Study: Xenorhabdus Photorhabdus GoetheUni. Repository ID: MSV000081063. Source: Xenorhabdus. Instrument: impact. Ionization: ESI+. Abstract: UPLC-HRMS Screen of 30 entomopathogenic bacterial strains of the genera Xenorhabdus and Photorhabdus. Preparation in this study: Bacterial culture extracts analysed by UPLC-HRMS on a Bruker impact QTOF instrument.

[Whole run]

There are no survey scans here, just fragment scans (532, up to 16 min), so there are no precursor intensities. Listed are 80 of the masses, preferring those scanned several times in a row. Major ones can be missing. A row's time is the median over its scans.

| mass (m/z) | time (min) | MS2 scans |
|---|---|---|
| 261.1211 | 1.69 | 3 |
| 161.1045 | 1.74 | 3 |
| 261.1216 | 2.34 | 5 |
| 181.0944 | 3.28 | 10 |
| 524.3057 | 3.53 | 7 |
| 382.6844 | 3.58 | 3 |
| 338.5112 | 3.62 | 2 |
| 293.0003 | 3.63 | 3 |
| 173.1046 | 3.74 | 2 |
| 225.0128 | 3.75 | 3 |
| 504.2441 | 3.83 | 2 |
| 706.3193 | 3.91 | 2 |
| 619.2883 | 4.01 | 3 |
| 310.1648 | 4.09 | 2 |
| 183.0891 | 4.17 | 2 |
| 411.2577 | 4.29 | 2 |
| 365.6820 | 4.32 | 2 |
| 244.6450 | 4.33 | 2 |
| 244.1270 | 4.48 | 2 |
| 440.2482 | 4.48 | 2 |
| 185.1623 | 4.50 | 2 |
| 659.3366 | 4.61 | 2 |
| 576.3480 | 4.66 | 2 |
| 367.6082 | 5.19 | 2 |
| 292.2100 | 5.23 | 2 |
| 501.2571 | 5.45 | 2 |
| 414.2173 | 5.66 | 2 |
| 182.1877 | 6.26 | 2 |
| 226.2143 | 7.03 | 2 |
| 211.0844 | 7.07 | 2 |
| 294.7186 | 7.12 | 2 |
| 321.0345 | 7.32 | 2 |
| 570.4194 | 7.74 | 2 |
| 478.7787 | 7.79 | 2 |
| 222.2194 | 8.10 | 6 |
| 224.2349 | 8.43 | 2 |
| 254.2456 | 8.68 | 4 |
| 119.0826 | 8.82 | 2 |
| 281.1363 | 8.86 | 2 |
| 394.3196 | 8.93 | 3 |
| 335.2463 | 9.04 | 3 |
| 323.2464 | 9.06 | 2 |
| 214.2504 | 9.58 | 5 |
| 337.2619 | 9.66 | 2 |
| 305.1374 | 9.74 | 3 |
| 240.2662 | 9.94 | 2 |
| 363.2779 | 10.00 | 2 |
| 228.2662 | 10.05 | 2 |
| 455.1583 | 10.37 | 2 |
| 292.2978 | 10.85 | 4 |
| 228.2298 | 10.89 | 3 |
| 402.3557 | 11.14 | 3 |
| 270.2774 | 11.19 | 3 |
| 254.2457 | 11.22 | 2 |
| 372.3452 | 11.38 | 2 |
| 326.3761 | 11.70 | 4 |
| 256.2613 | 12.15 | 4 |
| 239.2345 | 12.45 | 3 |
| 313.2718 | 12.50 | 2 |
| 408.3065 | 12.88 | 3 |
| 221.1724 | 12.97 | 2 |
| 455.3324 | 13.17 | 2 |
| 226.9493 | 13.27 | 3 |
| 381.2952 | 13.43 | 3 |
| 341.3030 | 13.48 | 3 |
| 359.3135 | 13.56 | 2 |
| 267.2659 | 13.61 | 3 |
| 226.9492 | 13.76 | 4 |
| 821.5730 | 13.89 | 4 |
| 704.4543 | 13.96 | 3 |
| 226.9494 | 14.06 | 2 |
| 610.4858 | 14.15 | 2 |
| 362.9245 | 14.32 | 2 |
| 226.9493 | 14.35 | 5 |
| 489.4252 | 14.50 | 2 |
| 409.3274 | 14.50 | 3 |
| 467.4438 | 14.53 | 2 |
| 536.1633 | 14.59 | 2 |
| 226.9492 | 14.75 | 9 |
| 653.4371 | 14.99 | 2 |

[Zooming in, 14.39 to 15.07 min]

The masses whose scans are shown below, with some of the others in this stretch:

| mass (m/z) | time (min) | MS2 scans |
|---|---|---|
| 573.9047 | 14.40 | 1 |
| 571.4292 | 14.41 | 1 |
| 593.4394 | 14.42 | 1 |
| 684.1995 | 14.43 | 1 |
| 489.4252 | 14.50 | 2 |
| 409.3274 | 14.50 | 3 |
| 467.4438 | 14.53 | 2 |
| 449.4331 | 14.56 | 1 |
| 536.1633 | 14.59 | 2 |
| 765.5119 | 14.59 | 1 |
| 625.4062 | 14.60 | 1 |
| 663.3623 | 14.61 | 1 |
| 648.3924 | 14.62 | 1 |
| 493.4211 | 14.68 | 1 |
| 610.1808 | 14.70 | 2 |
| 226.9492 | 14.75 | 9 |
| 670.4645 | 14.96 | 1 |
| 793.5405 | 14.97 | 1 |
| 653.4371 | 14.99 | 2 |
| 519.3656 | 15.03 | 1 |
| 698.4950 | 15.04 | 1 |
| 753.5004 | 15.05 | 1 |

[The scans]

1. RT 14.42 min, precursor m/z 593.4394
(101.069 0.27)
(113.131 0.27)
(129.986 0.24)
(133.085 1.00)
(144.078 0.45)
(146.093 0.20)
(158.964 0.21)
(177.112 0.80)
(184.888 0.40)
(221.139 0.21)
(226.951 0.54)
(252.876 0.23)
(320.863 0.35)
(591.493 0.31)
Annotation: Fragments with one fitting formula: 113.131 C8H17+, 101.069 C4H9N2O+. No confident formula. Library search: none.

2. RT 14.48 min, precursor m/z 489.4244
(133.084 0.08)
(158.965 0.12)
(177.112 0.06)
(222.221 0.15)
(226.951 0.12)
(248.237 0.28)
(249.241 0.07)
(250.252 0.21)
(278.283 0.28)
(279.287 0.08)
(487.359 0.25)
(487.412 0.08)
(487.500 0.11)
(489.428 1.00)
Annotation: Composition C30H58NaO3+; not identified further. Another ion of the same compound would help confirm this.

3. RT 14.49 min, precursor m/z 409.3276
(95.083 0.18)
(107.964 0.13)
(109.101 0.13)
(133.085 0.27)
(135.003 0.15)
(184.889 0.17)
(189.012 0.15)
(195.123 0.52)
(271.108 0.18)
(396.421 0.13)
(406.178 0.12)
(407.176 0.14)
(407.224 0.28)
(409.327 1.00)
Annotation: Ion formula probably C23H46NaO4+. Another ion of the same compound would help confirm this. Much of the strong signal is not assigned to this ion.

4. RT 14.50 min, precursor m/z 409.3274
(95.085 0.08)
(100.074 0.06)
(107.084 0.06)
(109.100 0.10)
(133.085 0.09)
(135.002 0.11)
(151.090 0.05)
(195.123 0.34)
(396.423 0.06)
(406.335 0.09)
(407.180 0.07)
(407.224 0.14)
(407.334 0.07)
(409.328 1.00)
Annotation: Ion formula probably C23H46NaO4+. Another ion of the same compound would help confirm this.

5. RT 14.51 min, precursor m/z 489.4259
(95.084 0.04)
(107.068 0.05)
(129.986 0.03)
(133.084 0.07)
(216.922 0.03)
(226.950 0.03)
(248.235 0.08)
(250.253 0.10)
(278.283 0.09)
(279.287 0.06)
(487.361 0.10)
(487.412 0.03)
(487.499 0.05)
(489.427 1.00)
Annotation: Composition C30H58NaO3+; not identified further. Another ion of the same compound would help confirm this.

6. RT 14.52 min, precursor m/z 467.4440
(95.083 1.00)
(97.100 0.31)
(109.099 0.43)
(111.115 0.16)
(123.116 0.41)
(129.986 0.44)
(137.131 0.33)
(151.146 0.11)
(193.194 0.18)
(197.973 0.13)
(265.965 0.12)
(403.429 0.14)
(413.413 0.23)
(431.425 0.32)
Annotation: C30H59O3+; most likely C30H58O3 as [M+H]+. No structure assigned. Confidence 0.88.
Fragment ions: 431.425 = C30H55O+ | 413.413 = C30H53+ | 403.429 = C29H55+ | 193.194 = C14H25+ | 151.146 = C11H19+ | 137.131 = C10H17+ | 123.116 = C9H15+ | 111.115 = C8H15+ | 109.099 = C8H13+ | 97.100 = C7H13+ | 95.083 = C7H11+

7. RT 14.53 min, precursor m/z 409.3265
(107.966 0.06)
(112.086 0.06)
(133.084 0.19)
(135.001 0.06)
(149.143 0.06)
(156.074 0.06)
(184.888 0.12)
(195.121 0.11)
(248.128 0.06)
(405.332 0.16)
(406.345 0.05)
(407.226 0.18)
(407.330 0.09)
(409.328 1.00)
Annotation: Ion formula probably C23H46NaO4+. Another ion of the same compound would help confirm this.

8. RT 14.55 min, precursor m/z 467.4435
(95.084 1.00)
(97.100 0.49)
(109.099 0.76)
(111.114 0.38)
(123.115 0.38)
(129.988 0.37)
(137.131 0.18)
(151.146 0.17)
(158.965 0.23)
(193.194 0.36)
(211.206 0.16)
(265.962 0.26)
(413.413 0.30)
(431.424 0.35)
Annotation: C30H59O3+; most likely C30H58O3 as [M+H]+. No structure assigned. Confidence 0.88.
Fragment ions: 431.424 = C30H55O+ | 413.413 = C30H53+ | 211.206 = C14H27O+ | 193.194 = C14H25+ | 151.146 = C11H19+ | 137.131 = C10H17+ | 123.115 = C9H15+ | 111.114 = C8H15+ | 109.099 = C8H13+ | 97.100 = C7H13+ | 95.084 = C7H11+

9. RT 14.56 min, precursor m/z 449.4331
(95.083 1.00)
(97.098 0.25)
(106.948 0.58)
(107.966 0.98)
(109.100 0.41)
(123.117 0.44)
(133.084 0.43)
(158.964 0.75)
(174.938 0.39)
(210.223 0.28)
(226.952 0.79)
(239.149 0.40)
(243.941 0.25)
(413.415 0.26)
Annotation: Appears at about the same time as scan 6, and the two masses fit one molecule, C30H58O3, as [M+H]+ there and [M+H-H2O]+ here. So this ion is probably C30H57O2+.

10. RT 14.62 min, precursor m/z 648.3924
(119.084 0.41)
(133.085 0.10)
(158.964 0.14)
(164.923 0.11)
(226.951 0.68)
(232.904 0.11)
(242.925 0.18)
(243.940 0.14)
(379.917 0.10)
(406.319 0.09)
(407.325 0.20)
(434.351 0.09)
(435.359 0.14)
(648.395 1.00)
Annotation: Ion formula probably C32H58NO12+. Confidence 0.59.
Fragment ions: 648.395 = C32H58NO12+ (precursor) | 407.325 = C29H43O+ | 133.085 = C6H13O3+ | 119.084 = C9H11+

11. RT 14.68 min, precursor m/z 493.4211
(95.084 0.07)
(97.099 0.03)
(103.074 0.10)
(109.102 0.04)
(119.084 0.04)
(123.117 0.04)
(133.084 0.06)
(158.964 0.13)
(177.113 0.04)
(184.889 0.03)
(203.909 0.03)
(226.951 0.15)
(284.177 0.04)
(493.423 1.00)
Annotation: Fragments with one fitting formula: 123.117 C9H15+, 109.102 C8H13+, 97.099 C7H13+. No confident formula. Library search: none.

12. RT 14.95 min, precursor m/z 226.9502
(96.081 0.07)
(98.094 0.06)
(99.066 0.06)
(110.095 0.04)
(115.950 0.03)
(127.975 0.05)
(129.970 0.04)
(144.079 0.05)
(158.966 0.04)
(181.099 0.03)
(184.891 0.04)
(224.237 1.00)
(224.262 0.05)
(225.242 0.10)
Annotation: No confident formula. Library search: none.

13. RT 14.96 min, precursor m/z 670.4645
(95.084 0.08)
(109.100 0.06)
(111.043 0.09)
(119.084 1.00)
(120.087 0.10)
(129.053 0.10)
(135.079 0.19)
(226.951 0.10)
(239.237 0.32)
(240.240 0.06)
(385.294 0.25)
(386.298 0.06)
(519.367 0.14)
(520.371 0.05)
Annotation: Ion formula probably C40H64NO7+. Confidence 0.70.
Fragment ions: 519.367 = C31H51O6+ | 239.237 = C16H31O+ | 135.079 = C9H11O+ | 129.053 = C6H9O3+ | 119.084 = C9H11+ | 111.043 = C6H7O2+ | 109.100 = C8H13+ | 95.084 = C7H11+

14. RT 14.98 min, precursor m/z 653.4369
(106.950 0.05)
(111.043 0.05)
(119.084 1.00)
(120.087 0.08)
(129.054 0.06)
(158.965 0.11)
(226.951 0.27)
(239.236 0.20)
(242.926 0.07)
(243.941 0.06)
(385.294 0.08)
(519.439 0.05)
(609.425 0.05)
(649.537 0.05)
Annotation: Ion formula probably C40H61O7+. Another ion of the same compound would help confirm this. Confidence 0.81.
Fragment ions: 385.294 = C22H41O5+ | 239.236 = C16H31O+ | 129.054 = C6H9O3+ | 119.084 = C9H11+ | 111.043 = C6H7O2+

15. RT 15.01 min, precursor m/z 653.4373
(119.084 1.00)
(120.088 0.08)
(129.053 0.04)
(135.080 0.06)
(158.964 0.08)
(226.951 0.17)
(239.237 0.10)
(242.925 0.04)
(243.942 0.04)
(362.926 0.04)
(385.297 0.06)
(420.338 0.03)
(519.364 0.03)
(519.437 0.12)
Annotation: Ion formula probably C40H61O7+. Another ion of the same compound would help confirm this. Confidence 0.67.
Fragment ions: 239.237 = C16H31O+ | 135.080 = C9H11O+ | 129.053 = C6H9O3+ | 119.084 = C9H11+

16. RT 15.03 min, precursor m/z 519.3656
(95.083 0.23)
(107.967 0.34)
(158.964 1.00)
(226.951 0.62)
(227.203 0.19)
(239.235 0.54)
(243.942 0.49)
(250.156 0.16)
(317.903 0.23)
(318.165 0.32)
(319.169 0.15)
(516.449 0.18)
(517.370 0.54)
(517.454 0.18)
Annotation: No confident formula. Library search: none.

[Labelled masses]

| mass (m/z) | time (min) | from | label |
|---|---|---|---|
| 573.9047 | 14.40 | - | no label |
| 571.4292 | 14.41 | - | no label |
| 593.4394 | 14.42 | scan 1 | no label |
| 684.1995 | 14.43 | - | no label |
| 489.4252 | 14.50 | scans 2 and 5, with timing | probably [M+Na]+ of the molecule that gives 467.4438 (C30H58O3) |
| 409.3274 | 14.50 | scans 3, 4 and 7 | tentatively C23H46NaO4+ (the spectrum may be mixed) |
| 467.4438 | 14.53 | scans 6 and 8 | probably C30H58O3 [M+H]+ |
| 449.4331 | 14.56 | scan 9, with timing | probably [M+H-H2O]+ of the molecule that gives 467.4438 (C30H58O3) |
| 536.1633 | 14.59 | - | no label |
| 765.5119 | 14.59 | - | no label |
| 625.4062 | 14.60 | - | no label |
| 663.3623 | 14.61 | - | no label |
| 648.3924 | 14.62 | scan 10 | tentatively C32H58NO12+ |
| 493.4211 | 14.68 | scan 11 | no label |
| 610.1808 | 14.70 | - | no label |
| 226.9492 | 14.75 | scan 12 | no label |
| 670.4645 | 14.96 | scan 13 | tentatively C40H64NO7+ |
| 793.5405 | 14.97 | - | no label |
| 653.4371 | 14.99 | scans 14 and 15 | tentatively C40H61O7+ |
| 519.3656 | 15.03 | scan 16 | no label |
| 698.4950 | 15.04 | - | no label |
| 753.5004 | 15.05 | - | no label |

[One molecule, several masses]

- At 14.53 min, 3 masses probably come from one molecule, C30H58O3: 467.4438 [M+H]+, 489.4252 [M+Na]+ and 449.4331 [M+H-H2O]+.